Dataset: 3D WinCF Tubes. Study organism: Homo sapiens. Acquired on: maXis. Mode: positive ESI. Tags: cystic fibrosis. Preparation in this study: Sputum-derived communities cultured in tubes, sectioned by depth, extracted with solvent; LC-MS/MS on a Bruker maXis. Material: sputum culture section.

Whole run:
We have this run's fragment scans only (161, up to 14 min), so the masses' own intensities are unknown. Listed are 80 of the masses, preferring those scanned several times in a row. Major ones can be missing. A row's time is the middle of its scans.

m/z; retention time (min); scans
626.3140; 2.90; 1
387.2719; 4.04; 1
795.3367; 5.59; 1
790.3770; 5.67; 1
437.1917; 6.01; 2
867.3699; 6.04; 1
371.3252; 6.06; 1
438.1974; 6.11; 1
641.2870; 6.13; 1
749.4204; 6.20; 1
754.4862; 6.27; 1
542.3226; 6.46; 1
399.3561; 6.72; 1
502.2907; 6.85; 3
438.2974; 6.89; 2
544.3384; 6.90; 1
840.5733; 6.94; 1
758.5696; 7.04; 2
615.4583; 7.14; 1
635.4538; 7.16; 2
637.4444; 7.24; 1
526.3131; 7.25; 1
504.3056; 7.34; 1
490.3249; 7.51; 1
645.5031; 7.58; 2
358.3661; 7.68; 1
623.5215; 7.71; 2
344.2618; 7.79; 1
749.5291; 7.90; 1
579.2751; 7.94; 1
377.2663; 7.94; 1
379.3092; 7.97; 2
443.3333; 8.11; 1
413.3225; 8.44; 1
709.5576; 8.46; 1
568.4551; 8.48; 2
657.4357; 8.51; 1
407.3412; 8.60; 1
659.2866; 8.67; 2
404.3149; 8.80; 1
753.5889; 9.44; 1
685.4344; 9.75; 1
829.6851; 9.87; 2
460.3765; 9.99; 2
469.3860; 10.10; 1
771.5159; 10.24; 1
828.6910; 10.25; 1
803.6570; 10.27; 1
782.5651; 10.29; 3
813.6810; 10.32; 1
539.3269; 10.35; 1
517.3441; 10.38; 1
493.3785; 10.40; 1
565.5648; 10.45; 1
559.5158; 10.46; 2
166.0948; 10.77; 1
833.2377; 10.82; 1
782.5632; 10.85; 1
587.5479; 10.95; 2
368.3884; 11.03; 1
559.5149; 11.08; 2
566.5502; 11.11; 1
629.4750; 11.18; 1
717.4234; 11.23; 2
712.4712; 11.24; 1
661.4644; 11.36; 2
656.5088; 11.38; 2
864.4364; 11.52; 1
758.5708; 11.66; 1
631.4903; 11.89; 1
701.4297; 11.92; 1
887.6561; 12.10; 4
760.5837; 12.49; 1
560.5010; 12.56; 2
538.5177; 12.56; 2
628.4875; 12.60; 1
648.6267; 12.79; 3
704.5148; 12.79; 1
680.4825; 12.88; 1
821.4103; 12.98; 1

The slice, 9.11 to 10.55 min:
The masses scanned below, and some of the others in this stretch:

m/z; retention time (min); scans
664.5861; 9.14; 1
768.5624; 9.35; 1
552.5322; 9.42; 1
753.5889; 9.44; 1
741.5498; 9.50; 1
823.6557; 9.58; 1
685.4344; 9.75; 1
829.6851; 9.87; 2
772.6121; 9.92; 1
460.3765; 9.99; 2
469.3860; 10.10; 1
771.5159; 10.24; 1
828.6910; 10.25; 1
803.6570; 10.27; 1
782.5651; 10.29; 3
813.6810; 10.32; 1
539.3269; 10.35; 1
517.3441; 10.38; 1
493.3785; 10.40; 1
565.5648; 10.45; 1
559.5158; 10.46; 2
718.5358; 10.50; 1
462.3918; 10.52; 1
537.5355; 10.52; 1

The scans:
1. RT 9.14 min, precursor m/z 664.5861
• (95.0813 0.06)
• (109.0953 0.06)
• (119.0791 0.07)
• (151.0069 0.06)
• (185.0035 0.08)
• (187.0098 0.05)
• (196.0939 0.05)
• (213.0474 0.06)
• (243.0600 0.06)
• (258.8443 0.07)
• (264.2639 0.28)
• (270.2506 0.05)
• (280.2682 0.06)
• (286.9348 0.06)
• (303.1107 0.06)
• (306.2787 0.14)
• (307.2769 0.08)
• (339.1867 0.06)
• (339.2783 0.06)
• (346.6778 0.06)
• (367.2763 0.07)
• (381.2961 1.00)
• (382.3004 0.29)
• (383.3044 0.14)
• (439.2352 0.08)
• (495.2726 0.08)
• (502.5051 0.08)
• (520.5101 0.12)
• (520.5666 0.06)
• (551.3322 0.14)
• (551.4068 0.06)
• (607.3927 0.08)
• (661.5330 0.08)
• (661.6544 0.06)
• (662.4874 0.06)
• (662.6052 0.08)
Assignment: Best ion formula, uncertain: C41H78NO5+.
Annotated peaks: m/z 520.5101 C34H66NO2+ (C7H12O3 lost); m/z 381.2961 C23H41O4+; m/z 306.2787 C20H36NO+

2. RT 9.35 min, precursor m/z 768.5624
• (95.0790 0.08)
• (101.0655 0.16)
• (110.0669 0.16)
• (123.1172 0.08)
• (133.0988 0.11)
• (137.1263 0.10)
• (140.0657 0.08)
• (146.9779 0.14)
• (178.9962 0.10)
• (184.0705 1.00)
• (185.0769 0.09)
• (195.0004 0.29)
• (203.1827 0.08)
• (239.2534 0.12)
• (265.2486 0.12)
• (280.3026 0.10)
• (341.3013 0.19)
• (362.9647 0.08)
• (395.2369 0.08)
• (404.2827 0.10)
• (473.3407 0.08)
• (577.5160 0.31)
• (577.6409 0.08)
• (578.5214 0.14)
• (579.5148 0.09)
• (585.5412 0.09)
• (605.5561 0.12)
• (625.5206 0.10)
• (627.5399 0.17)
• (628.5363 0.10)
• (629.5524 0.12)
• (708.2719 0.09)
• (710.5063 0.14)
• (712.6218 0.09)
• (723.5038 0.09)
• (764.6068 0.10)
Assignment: Mass differences fit C2H8NO4P to 627.5399. Fragments with one fitting formula: 123.1172 C9H15+.

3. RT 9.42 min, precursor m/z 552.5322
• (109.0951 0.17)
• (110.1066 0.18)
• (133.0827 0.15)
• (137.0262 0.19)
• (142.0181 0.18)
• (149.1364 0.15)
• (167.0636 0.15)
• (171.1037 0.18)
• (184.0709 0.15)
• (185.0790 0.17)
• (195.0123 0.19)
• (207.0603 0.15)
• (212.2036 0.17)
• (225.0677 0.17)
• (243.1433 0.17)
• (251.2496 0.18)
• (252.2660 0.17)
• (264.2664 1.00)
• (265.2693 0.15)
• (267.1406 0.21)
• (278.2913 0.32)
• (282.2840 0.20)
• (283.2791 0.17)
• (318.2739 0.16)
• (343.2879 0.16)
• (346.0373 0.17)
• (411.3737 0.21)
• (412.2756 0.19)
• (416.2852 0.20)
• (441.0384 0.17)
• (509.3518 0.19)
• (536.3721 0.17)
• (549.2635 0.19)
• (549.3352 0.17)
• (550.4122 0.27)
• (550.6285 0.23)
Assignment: A weak lead: Cer 35:1;O2, C35H69NO3, [M+H]+. Some main peaks are unassigned, so the spectrum may be mixed.

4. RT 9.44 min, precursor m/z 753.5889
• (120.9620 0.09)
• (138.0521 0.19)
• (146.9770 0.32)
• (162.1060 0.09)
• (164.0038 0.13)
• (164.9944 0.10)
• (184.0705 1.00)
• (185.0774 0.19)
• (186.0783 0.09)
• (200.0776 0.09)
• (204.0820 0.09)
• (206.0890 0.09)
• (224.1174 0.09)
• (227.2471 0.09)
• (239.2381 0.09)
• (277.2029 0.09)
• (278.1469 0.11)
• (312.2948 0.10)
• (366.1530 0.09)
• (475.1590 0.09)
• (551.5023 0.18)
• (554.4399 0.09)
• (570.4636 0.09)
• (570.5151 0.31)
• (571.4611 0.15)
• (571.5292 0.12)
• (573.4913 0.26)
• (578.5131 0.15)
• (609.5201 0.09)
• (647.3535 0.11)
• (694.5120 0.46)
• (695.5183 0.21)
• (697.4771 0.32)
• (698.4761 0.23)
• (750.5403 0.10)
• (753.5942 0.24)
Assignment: Best ion formula, uncertain: C43H82N2O6P+. A better scan would help confirm this.

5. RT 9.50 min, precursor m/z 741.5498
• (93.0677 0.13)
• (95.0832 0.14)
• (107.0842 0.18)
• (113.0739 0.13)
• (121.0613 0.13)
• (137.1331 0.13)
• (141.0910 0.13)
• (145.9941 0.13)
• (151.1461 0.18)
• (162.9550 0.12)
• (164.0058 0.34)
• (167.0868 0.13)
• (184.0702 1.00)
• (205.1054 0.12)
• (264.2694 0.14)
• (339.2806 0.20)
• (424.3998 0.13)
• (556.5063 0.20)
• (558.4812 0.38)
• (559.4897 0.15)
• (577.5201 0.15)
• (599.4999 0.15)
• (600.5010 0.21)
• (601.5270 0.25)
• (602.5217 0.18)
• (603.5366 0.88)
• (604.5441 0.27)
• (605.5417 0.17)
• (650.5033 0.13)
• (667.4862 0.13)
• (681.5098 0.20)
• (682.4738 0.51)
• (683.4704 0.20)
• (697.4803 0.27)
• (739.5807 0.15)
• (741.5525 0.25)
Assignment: Mass differences fit C3H9N to 682.4738. Fragments with one fitting formula: 137.1331 C10H17+.

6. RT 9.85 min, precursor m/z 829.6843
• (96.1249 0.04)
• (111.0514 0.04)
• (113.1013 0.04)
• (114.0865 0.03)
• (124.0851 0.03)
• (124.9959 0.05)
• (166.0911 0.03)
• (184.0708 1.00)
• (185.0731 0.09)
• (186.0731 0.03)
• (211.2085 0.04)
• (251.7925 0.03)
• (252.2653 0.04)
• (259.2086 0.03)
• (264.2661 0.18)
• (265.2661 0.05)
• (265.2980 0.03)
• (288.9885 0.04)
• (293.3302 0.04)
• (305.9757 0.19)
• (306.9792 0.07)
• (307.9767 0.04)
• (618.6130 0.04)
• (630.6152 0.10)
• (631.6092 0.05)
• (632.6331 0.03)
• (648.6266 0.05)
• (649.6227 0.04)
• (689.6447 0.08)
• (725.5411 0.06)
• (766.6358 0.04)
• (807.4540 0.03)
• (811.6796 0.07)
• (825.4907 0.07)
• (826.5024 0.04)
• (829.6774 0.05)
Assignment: Best ion formula, uncertain: C47H94N2O7P+. A better scan would help confirm this.
Annotated peaks: m/z 829.6774 C47H94N2O7P+ (precursor); m/z 648.6266 C42H82NO3+ (C5H12NO4P lost); m/z 630.6152 C42H80NO2+ (C5H14NO5P lost); m/z 264.2661 C18H34N+

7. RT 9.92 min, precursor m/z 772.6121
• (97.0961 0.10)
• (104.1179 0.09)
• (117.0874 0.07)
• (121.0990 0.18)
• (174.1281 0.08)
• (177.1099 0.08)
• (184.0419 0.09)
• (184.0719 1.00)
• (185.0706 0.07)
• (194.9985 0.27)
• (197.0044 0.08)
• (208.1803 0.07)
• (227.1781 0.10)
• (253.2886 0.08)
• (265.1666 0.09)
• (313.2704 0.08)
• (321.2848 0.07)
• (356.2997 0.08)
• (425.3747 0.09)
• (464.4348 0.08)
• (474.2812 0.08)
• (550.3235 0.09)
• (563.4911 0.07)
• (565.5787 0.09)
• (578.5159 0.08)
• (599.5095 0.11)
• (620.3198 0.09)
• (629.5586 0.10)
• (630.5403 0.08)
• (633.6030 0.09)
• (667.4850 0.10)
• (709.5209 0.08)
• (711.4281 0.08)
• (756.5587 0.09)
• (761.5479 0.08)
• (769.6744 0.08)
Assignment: Fragments with one fitting formula: 174.1281 C12H16N+, 104.1179 C4H14N3+.

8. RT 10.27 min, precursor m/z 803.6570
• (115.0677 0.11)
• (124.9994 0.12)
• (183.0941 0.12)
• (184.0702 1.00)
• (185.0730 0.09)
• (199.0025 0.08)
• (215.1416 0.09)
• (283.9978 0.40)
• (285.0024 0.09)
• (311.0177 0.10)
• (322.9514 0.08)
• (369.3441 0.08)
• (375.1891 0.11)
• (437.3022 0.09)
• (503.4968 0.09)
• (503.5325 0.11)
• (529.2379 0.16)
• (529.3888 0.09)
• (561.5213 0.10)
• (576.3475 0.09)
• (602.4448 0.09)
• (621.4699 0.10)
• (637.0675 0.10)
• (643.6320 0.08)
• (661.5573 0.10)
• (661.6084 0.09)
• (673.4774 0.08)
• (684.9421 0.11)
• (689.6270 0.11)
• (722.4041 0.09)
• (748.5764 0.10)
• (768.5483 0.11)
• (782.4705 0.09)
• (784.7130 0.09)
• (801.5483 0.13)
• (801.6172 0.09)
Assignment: Best ion formula, uncertain: C45H92N2O7P+. A better scan would help confirm this.

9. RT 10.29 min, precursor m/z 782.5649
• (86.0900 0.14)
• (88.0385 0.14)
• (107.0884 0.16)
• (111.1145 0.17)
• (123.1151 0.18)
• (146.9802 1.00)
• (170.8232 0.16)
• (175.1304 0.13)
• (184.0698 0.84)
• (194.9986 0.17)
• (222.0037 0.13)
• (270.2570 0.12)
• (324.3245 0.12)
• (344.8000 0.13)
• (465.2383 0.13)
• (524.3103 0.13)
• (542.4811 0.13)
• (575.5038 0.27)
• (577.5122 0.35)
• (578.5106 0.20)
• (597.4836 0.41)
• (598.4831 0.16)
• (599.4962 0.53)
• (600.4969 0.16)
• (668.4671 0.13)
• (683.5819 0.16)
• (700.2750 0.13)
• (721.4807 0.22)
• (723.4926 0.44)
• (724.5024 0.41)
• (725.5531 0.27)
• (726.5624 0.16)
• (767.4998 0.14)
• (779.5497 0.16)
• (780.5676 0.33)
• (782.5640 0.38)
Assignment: Likely the lipid PC 34:1 (C42H82NO8P, [M+Na]+).
Annotated peaks: m/z 782.5640 C42H82NNaO8P+ (precursor); m/z 723.4926 C39H73NaO8P+ (C3H9N lost); m/z 524.3103 C26H48NNaO6P+; m/z 324.3245 C21H42NO+; m/z 146.9802 C2H5NaO4P+; m/z 88.0385 C3H6NO2+

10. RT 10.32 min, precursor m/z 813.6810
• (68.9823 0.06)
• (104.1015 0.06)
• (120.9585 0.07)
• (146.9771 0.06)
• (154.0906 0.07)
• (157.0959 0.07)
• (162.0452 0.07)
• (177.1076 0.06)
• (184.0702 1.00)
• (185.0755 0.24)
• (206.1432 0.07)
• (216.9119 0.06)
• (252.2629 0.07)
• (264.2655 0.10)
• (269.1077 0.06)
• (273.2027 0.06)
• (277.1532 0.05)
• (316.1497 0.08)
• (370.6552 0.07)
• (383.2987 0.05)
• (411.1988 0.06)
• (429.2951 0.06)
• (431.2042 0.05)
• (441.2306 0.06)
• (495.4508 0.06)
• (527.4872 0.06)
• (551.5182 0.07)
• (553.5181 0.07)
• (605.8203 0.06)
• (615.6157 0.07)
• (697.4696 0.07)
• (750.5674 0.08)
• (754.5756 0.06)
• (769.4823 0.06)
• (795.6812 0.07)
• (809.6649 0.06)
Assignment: Best ion formula, uncertain: C47H94N2O6P+.

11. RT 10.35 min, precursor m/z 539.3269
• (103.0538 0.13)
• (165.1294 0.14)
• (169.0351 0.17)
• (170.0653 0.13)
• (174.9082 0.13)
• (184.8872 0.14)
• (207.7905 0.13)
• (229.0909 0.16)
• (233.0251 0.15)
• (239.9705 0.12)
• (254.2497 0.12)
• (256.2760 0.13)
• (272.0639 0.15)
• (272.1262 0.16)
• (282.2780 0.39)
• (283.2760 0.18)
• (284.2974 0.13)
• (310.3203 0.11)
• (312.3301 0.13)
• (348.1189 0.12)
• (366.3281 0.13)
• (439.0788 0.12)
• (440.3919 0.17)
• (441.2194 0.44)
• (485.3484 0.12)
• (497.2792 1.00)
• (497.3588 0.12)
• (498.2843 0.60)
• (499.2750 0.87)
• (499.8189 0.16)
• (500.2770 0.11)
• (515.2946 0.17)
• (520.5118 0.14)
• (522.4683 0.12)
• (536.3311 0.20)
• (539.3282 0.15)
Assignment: Best ion formula, uncertain: C31H49NaO4P+. Another ion of the same compound would help confirm this. Some main peaks are unassigned, so the spectrum may be mixed.

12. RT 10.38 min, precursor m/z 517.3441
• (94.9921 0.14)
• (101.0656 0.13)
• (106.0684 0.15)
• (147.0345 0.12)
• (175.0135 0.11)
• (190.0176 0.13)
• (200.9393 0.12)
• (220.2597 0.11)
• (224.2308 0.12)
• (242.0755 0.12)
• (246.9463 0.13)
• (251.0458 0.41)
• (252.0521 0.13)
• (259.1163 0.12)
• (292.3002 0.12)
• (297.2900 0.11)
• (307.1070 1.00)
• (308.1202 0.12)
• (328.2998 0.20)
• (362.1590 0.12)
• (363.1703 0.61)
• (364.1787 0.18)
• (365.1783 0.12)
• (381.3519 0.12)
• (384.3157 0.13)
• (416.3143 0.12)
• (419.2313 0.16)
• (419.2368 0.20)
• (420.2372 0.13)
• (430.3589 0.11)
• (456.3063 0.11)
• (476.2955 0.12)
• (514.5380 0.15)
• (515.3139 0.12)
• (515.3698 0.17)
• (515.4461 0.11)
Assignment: The ion is C31H50O4P+. A better scan would help confirm this.

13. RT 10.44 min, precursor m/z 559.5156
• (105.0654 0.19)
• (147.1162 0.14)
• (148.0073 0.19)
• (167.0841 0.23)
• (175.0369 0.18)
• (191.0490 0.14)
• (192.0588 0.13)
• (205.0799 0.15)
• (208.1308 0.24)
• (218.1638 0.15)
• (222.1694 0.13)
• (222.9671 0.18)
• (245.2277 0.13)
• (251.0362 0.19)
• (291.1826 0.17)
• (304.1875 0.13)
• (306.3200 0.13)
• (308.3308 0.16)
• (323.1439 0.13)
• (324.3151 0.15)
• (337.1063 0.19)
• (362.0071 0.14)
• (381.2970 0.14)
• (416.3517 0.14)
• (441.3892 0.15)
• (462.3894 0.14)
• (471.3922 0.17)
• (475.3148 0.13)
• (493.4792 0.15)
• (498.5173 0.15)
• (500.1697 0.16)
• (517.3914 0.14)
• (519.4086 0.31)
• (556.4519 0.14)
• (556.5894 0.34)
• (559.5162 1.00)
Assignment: Best ion formula, uncertain: C34H68N2NaO2+. Another ion of the same compound would help confirm this.

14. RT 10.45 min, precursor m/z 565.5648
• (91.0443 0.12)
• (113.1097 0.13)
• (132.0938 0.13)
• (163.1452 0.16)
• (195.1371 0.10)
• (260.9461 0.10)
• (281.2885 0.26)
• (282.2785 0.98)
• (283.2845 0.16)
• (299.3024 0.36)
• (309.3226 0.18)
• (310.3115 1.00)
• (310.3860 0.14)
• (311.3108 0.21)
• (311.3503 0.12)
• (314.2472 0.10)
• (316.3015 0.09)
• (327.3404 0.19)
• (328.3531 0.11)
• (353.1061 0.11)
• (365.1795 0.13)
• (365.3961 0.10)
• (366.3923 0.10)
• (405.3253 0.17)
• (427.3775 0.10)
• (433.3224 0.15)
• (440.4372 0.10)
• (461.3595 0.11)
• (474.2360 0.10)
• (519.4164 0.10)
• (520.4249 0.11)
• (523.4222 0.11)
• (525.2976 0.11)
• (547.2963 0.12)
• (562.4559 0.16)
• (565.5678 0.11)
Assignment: Best ion formula, uncertain: C36H73N2O2+. Some main peaks are unassigned, so the spectrum may be mixed.

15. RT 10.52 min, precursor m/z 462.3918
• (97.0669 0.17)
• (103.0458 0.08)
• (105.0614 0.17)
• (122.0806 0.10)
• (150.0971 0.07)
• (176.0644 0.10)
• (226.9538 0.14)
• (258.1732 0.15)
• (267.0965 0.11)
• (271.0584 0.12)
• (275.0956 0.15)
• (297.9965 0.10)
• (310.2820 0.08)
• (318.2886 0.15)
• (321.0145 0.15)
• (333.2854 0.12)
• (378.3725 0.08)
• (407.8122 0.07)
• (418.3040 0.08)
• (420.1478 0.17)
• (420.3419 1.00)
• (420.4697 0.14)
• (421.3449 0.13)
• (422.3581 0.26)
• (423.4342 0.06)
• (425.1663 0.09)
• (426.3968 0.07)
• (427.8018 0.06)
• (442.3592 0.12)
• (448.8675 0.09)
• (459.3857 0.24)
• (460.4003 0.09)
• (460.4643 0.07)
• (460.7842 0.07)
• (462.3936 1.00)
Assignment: The ion is C27H53NNaO3+. Another ion of the same compound would help confirm this.

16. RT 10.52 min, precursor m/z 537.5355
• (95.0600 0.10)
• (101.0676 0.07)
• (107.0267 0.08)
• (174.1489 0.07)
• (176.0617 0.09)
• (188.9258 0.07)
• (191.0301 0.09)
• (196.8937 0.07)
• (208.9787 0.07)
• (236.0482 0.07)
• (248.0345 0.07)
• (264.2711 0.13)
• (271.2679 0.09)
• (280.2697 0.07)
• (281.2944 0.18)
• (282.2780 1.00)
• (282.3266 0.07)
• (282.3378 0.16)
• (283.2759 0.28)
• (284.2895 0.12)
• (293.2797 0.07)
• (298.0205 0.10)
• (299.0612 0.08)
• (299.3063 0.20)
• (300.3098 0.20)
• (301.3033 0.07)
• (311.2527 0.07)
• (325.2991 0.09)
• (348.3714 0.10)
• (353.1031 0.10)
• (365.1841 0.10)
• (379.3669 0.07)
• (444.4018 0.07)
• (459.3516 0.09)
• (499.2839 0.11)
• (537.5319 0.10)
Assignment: Best ion formula, uncertain: C34H69N2O2+.
Chance of each structure for C34H68N2O2 [M+H]+: N-[2-(hexadecanoylamino)ethyl]hexadecanamide, CCCCCCCCCCCCCCCC(=O)NCCNC(=O)CCCCCCCCCCCCCCC: 38%; other: 62%
Annotated peaks: m/z 537.5319 C34H69N2O2+ (precursor); m/z 379.3669 C24H47N2O+ (C10H22O lost); m/z 299.3063 C18H39N2O+; m/z 283.2759 C17H35N2O+; m/z 282.2780 C18H36NO+; m/z 281.2944 C18H37N2+; m/z 174.1489 C9H20NO2+; m/z 95.0600 C5H7N2+

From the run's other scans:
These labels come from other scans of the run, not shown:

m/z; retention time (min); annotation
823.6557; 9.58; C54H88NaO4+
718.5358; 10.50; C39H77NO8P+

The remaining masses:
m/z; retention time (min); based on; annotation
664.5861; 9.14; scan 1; tentatively C41H78NO5+
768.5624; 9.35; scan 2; unknown
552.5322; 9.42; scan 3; tentatively Cer 35:1;O2, C35H69NO3 [M+H]+ (the spectrum may be mixed)
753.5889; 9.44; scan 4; tentatively C43H82N2O6P+
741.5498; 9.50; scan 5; unknown
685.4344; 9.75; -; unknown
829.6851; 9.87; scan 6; tentatively C47H94N2O7P+
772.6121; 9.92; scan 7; unknown
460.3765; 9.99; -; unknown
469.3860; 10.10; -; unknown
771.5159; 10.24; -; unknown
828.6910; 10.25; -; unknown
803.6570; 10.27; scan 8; tentatively C45H92N2O7P+
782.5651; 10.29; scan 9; likely PC 34:1, C42H82NO8P [M+Na]+
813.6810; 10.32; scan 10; tentatively C47H94N2O6P+
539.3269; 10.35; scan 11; tentatively C31H49NaO4P+ (the spectrum may be mixed)
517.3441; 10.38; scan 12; probably C31H50O4P+
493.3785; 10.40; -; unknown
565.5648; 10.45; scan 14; tentatively C36H73N2O2+ (the spectrum may be mixed)
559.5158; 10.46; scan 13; tentatively C34H68N2NaO2+
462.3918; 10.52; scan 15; probably C27H53NNaO3+
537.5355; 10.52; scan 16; tentatively C34H69N2O2+